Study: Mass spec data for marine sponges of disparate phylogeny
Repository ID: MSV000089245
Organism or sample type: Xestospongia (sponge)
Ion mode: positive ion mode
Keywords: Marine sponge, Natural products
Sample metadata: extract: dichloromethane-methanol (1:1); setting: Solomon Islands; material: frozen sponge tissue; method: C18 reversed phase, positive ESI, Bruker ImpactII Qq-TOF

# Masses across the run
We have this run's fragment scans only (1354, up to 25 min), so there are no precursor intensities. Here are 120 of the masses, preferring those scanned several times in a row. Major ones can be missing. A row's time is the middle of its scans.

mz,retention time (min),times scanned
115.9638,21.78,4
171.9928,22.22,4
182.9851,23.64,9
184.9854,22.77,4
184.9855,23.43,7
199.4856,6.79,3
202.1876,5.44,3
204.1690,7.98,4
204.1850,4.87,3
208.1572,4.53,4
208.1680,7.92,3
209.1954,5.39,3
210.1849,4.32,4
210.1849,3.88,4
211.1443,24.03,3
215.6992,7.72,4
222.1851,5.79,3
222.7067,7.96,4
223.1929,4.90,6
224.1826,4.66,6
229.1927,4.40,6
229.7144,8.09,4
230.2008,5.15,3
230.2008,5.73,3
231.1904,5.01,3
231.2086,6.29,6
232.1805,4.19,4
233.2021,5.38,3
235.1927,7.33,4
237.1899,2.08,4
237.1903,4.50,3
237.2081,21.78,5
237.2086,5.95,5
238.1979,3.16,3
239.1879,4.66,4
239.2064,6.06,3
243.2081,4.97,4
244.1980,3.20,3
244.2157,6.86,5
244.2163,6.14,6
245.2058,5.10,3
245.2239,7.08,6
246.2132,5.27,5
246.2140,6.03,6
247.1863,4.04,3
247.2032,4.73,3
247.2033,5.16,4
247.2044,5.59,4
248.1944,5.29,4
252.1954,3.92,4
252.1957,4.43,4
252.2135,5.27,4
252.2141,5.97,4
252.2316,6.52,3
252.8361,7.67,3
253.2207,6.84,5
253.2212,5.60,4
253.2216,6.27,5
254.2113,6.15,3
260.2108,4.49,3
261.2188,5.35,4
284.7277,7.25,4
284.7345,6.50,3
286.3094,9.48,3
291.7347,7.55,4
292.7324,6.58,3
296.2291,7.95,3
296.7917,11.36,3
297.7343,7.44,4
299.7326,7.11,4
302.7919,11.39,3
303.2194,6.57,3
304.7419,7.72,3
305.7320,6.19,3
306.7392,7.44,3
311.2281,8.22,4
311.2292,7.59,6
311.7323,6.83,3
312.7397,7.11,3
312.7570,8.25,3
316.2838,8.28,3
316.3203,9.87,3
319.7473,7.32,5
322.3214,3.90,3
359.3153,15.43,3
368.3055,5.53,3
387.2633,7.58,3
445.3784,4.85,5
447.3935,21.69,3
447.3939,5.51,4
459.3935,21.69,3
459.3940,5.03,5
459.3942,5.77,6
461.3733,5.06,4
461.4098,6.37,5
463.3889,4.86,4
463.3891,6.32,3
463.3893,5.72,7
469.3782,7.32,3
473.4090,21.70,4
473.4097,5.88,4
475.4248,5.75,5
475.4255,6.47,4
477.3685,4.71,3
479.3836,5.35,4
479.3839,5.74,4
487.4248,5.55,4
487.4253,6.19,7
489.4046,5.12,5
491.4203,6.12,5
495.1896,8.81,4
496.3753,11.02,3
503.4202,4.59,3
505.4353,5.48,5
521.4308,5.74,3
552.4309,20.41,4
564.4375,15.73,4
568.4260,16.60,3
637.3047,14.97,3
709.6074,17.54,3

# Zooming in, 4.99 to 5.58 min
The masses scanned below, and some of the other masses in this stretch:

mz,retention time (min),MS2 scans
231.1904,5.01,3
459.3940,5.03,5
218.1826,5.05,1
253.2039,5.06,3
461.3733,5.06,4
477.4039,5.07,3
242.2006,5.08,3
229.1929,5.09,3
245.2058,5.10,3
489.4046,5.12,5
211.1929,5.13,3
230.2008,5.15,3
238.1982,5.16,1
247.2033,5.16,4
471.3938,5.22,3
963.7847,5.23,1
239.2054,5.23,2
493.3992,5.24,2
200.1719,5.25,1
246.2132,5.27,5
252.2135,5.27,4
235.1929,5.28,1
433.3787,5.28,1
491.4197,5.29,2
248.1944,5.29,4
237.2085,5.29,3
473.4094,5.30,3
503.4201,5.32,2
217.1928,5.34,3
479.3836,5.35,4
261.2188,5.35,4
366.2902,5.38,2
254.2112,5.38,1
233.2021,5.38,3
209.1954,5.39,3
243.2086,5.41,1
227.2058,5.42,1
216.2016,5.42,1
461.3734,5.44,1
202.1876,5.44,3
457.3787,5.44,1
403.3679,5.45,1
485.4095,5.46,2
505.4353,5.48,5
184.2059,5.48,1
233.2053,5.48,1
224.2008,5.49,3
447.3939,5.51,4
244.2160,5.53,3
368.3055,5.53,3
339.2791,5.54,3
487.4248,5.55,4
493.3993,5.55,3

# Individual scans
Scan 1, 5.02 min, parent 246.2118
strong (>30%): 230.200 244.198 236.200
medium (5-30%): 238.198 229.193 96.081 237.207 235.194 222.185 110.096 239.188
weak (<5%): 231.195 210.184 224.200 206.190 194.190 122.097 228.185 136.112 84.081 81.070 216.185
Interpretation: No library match. No confident formula.

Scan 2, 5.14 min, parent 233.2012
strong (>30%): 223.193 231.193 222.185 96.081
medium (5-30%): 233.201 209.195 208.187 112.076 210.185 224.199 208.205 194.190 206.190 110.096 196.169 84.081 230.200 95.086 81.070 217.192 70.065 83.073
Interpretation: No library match. No confident formula. By mass alone: 110.096 C7H12N+, 96.081 C6H10N+, 95.086 C7H11+, 84.081 C5H10N+, 81.070 C6H9+, 70.065 C4H8N+.

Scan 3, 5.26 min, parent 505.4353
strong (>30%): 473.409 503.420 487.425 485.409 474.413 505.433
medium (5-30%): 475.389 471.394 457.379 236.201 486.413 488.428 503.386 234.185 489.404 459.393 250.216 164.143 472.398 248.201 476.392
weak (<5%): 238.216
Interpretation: Tentative composition C31H57N2O3+.
Annotated peaks: 164.143 C11H18N+ | 234.185 C15H24NO+ | 236.201 C15H26NO+ | 238.216 C15H28NO+ | 248.201 C16H26NO+ | 250.216 C16H28NO+ | 457.379 C29H49N2O2+ | 459.393 C29H51N2O2+ loss of C2H6O | 471.394 C30H51N2O2+ | 473.409 C30H53N2O2+ loss of CH4O | 475.389 C29H51N2O3+ loss of C2H6 | 487.425 C31H55N2O2+ loss of H2O | 489.404 C30H53N2O3+ loss of CH4 | 505.433 C31H57N2O3+ precursor

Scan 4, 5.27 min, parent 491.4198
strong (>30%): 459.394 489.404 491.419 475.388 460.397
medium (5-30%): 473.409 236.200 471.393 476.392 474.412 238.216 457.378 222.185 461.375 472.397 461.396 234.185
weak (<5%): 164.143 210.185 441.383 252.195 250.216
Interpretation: The ion is C30H55N2O3+.
Annotated peaks: 164.143 C11H18N+ | 210.185 C13H24NO+ | 222.185 C14H24NO+ | 234.185 C15H24NO+ | 236.200 C15H26NO+ | 238.216 C15H28NO+ | 457.378 C29H49N2O2+ | 459.394 C29H51N2O2+ loss of CH4O | 461.375 C28H49N2O3+ loss of C2H6 | 473.409 C30H53N2O2+ loss of H2O | 475.388 C29H51N2O3+ loss of CH4 | 491.419 C30H55N2O3+ precursor

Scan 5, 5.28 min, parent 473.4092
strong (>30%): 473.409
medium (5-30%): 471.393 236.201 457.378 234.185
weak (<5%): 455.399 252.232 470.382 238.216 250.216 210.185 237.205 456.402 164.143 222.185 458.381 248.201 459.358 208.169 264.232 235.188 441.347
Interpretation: The ion is C30H53N2O2+.

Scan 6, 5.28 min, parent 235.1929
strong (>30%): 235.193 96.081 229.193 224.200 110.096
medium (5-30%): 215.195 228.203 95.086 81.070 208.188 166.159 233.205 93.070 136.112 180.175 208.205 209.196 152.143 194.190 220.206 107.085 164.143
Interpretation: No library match. No confident formula. By mass alone: 166.159 C11H20N+, 164.143 C11H18N+, 152.143 C10H18N+, 136.112 C9H14N+, 110.096 C7H12N+, 96.081 C6H10N+.

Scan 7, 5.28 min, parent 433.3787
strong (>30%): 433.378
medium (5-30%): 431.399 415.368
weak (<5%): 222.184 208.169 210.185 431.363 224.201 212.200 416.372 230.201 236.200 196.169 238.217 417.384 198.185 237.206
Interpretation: Likely formula C27H48N2O2 ([M+H]+, ion C27H49N2O2+).

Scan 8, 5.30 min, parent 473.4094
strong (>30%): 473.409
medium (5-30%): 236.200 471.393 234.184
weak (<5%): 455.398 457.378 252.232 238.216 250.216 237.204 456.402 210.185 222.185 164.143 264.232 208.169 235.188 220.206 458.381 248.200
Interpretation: The ion is C30H53N2O2+.
Annotated peaks: 164.143 C11H18N+ | 208.169 C13H22NO+ | 210.185 C13H24NO+ | 220.206 C15H26N+ | 222.185 C14H24NO+ | 234.184 C15H24NO+ | 236.200 C15H26NO+ | 238.216 C15H28NO+ | 248.200 C16H26NO+ | 250.216 C16H28NO+ | 252.232 C16H30NO+ | 264.232 C17H30NO+ | 455.398 C30H51N2O+ loss of H2O | 457.378 C29H49N2O2+ loss of CH4 | 473.409 C30H53N2O2+ precursor

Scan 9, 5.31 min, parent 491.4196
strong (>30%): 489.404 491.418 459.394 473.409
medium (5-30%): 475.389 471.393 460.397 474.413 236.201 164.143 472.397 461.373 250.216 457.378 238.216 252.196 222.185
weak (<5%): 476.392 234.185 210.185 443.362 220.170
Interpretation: Likely formula C30H54N2O3 ([M+H]+, ion C30H55N2O3+).

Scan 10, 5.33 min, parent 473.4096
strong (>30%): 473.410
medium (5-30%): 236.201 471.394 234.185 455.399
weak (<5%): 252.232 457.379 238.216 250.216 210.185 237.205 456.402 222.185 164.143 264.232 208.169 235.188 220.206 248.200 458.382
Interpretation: Appears at about the same time as scan 9, and together they fit one molecule, C30H54N2O3, as [M+H]+ there and [M+H-H2O]+ here. So this ion is probably C30H53N2O2+.
Annotated peaks: 164.143 C11H18N+ | 208.169 C13H22NO+ | 210.185 C13H24NO+ | 220.206 C15H26N+ | 222.185 C14H24NO+ | 234.185 C15H24NO+ | 236.201 C15H26NO+ | 238.216 C15H28NO+ | 248.200 C16H26NO+ | 250.216 C16H28NO+ | 252.232 C16H30NO+ | 264.232 C17H30NO+ | 455.399 C30H51N2O+ loss of H2O | 457.379 C29H49N2O2+ loss of CH4 | 473.410 C30H53N2O2+ precursor

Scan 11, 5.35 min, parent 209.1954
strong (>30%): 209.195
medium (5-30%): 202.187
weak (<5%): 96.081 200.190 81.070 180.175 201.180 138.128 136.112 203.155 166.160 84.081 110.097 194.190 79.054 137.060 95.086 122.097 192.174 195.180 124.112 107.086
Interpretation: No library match. No confident formula.

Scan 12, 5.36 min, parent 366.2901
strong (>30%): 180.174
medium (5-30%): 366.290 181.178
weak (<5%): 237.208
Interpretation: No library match. Tentative formulas, best first: C24H36N3+, score 0.12.

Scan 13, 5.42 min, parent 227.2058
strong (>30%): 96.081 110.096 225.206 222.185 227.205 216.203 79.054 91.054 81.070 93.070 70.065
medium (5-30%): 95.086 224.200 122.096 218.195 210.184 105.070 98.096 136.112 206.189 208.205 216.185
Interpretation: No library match. No confident formula.

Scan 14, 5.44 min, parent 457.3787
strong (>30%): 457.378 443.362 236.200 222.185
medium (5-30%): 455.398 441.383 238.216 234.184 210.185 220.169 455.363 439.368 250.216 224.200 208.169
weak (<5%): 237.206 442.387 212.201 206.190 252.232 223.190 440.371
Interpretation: Tentative composition C29H49N2O2+.
Annotated peaks: 206.190 C14H24N+ | 208.169 C13H22NO+ | 210.185 C13H24NO+ | 212.201 C13H26NO+ | 220.169 C14H22NO+ | 222.185 C14H24NO+ | 224.200 C14H26NO+ | 234.184 C15H24NO+ | 236.200 C15H26NO+ | 238.216 C15H28NO+ | 250.216 C16H28NO+ | 252.232 C16H30NO+ | 439.368 C29H47N2O+ loss of H2O | 443.362 C28H47N2O2+ loss of CH2 | 457.378 C29H49N2O2+ precursor

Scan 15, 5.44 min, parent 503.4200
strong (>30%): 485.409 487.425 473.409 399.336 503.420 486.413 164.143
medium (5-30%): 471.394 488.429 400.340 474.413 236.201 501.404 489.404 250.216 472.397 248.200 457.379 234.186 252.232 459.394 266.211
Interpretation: Likely formula C31H54N2O3 ([M+H]+, ion C31H55N2O3+).
Annotated peaks: 164.143 C11H18N+ | 234.186 C15H24NO+ | 236.201 C15H26NO+ | 248.200 C16H26NO+ | 250.216 C16H28NO+ | 252.232 C16H30NO+ | 266.211 C16H28NO2+ | 399.336 C26H43N2O+ loss of C5H12O2 | 457.379 C29H49N2O2+ loss of C2H6O | 459.394 C29H51N2O2+ loss of C2H4O | 471.394 C30H51N2O2+ loss of CH4O | 473.409 C30H53N2O2+ loss of CH2O | 485.409 C31H53N2O2+ loss of H2O | 489.404 C30H53N2O3+ loss of CH2 | 503.420 C31H55N2O3+ precursor

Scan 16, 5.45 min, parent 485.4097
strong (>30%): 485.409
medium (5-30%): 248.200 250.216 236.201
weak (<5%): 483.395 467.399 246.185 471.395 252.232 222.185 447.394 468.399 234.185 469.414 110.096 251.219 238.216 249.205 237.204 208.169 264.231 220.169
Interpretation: The ion is C31H53N2O2+.
Annotated peaks: 110.096 C7H12N+ | 208.169 C13H22NO+ | 220.169 C14H22NO+ | 222.185 C14H24NO+ | 234.185 C15H24NO+ | 236.201 C15H26NO+ | 238.216 C15H28NO+ | 246.185 C16H24NO+ | 248.200 C16H26NO+ | 250.216 C16H28NO+ | 252.232 C16H30NO+ | 264.231 C17H30NO+ | 447.394 C28H51N2O2+ loss of C3H2 | 467.399 C31H51N2O+ loss of H2O | 471.395 C30H51N2O2+ loss of CH2 | 485.409 C31H53N2O2+ precursor

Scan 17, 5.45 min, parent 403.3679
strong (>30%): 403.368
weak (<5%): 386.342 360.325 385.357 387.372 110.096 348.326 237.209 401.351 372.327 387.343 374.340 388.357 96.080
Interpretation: Likely formula C26H46N2O ([M+H]+, ion C26H47N2O+).
Annotated peaks: 96.080 C6H10N+ | 110.096 C7H12N+ | 348.326 C23H42NO+ loss of C3H5N | 360.325 C24H42NO+ loss of C2H5N | 372.327 C25H42NO+ loss of CH5N | 374.340 C25H44NO+ loss of CH3N | 385.357 C26H45N2+ loss of H2O | 386.342 C26H44NO+ loss of NH3 | 403.368 C26H47N2O+ precursor

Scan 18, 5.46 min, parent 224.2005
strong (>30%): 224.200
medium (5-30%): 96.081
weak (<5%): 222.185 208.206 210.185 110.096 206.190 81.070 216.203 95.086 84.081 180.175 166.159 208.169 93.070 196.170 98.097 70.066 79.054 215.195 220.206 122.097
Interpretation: The ion is C14H26NO+.
Annotated peaks: 70.066 C4H8N+ loss of C10H18O | 79.054 C6H7+ loss of C8H19NO | 81.070 C6H9+ loss of C8H17NO | 84.081 C5H10N+ loss of C9H16O | 93.070 C7H9+ loss of C7H17NO | 95.086 C7H11+ loss of C7H15NO | 96.081 C6H10N+ loss of C8H16O | 98.097 C6H12N+ loss of C8H14O | 110.096 C7H12N+ loss of C7H14O | 122.097 C8H12N+ loss of C6H14O | 166.159 C11H20N+ loss of C3H6O | 180.175 C12H22N+ loss of C2H4O | 196.170 C12H22NO+ loss of C2H4 | 206.190 C14H24N+ loss of H2O | 208.169 C13H22NO+ loss of CH4 | 210.185 C13H24NO+ loss of CH2 | 224.200 C14H26NO+ precursor

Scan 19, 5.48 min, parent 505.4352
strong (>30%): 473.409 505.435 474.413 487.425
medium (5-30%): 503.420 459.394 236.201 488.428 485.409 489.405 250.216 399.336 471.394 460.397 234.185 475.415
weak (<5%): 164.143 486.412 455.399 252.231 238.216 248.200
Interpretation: Tentative composition C31H57N2O3+.
Annotated peaks: 234.185 C15H24NO+ | 236.201 C15H26NO+ | 250.216 C16H28NO+ | 459.394 C29H51N2O2+ loss of C2H6O | 471.394 C30H51N2O2+ | 473.409 C30H53N2O2+ loss of CH4O | 487.425 C31H55N2O2+ loss of H2O | 489.405 C30H53N2O3+ loss of CH4 | 505.435 C31H57N2O3+ precursor

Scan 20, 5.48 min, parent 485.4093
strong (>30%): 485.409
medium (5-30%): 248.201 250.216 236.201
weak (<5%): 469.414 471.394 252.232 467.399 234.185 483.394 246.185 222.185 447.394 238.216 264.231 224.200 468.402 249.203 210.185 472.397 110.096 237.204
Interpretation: The ion is C31H53N2O2+.
Annotated peaks: 110.096 C7H12N+ | 210.185 C13H24NO+ | 222.185 C14H24NO+ | 224.200 C14H26NO+ | 234.185 C15H24NO+ | 236.201 C15H26NO+ | 238.216 C15H28NO+ | 246.185 C16H24NO+ | 248.201 C16H26NO+ | 250.216 C16H28NO+ | 252.232 C16H30NO+ | 264.231 C17H30NO+ | 447.394 C28H51N2O2+ loss of C3H2 | 467.399 C31H51N2O+ loss of H2O | 471.394 C30H51N2O2+ loss of CH2 | 485.409 C31H53N2O2+ precursor

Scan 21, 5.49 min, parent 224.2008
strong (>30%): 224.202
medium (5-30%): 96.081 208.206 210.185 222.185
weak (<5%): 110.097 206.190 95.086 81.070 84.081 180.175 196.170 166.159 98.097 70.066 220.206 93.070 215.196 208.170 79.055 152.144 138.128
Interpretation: The ion is C14H26NO+.
Annotated peaks: 70.066 C4H8N+ loss of C10H18O | 79.055 C6H7+ loss of C8H19NO | 81.070 C6H9+ loss of C8H17NO | 84.081 C5H10N+ loss of C9H16O | 93.070 C7H9+ loss of C7H17NO | 95.086 C7H11+ loss of C7H15NO | 96.081 C6H10N+ loss of C8H16O | 98.097 C6H12N+ loss of C8H14O | 110.097 C7H12N+ loss of C7H14O | 138.128 C9H16N+ loss of C5H10O | 152.144 C10H18N+ loss of C4H8O | 166.159 C11H20N+ loss of C3H6O | 180.175 C12H22N+ loss of C2H4O | 196.170 C12H22NO+ loss of C2H4 | 206.190 C14H24N+ loss of H2O | 208.170 C13H22NO+ loss of CH4 | 210.185 C13H24NO+ loss of CH2 | 224.202 C14H26NO+ precursor

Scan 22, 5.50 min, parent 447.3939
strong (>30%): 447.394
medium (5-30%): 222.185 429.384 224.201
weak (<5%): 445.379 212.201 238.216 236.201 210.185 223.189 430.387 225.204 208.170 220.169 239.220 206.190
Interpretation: The ion is C28H51N2O2+.
Annotated peaks: 206.190 C14H24N+ | 208.170 C13H22NO+ | 210.185 C13H24NO+ | 212.201 C13H26NO+ | 220.169 C14H22NO+ | 222.185 C14H24NO+ | 224.201 C14H26NO+ | 236.201 C15H26NO+ | 238.216 C15H28NO+ | 429.384 C28H49N2O+ loss of H2O | 447.394 C28H51N2O2+ precursor

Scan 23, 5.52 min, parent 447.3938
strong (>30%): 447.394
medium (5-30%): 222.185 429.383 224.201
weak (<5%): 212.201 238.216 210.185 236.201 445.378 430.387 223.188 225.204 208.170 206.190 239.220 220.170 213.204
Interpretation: The ion is C28H51N2O2+.
Annotated peaks: 206.190 C14H24N+ | 208.170 C13H22NO+ | 210.185 C13H24NO+ | 212.201 C13H26NO+ | 220.170 C14H22NO+ | 222.185 C14H24NO+ | 224.201 C14H26NO+ | 236.201 C15H26NO+ | 238.216 C15H28NO+ | 429.383 C28H49N2O+ loss of H2O | 447.394 C28H51N2O2+ precursor

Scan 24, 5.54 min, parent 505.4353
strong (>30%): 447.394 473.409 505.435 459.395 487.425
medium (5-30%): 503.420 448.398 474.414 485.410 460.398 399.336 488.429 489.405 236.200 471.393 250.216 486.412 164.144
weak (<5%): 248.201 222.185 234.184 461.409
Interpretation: Tentative composition C31H57N2O3+.
Annotated peaks: 164.144 C11H18N+ | 222.185 C14H24NO+ | 234.184 C15H24NO+ | 236.200 C15H26NO+ | 248.201 C16H26NO+ | 250.216 C16H28NO+ | 447.394 C28H51N2O2+ loss of C3H6O | 459.395 C29H51N2O2+ loss of C2H6O | 471.393 C30H51N2O2+ | 473.409 C30H53N2O2+ loss of CH4O | 487.425 C31H55N2O2+ loss of H2O | 489.405 C30H53N2O3+ loss of CH4 | 505.435 C31H57N2O3+ precursor

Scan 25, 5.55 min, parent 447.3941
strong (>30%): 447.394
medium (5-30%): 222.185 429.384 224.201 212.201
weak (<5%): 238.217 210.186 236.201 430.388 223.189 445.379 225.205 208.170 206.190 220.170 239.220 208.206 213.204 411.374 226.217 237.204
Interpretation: The ion is C28H51N2O2+.
Annotated peaks: 206.190 C14H24N+ | 208.170 C13H22NO+ | 208.206 C14H26N+ | 210.186 C13H24NO+ | 212.201 C13H26NO+ | 220.170 C14H22NO+ | 222.185 C14H24NO+ | 224.201 C14H26NO+ | 226.217 C14H28NO+ | 236.201 C15H26NO+ | 238.217 C15H28NO+ | 411.374 C28H47N2+ loss of 2 H2O | 429.384 C28H49N2O+ loss of H2O | 447.394 C28H51N2O2+ precursor

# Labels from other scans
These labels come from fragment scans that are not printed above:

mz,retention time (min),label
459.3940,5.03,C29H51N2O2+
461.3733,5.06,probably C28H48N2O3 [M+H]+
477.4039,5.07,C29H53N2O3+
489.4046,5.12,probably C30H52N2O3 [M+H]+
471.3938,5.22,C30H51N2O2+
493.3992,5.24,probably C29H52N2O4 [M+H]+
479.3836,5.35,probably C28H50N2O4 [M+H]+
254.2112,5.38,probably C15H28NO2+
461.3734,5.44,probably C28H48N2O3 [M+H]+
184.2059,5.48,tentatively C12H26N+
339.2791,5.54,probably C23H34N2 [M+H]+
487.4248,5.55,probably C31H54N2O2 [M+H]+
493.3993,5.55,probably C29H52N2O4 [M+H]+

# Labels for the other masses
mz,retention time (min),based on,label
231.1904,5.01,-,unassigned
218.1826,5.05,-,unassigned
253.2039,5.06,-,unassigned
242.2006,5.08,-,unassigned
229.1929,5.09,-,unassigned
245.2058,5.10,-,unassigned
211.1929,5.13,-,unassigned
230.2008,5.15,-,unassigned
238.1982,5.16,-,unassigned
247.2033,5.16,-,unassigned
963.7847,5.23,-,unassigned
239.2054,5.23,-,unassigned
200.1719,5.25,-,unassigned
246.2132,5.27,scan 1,unassigned
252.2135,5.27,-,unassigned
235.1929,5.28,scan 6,unassigned
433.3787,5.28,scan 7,probably C27H48N2O2 [M+H]+
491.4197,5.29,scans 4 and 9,probably C30H54N2O3 [M+H]+
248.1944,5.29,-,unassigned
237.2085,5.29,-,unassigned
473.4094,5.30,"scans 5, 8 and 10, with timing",probably [M+H-H2O]+ of the molecule that gives 491.4197 (C30H54N2O3)
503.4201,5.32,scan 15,probably C31H54N2O3 [M+H]+
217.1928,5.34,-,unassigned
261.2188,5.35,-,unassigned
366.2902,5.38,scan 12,unassigned
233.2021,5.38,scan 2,unassigned
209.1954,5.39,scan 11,unassigned
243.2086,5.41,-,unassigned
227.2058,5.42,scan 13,unassigned
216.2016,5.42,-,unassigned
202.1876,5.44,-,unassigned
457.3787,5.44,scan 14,tentatively C29H49N2O2+
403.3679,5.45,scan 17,probably C26H46N2O [M+H]+
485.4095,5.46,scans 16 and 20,C31H53N2O2+
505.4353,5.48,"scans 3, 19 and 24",tentatively C31H57N2O3+
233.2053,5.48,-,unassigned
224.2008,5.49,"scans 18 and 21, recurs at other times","C14H26NO+ (perhaps background, or a peak's tail)"
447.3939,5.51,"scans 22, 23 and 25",C28H51N2O2+
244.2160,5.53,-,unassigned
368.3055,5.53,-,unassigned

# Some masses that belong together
- At 5.29 min, 2 masses probably come from one molecule, C30H54N2O3: 491.4197 [M+H]+ and 473.4094 [M+H-H2O]+.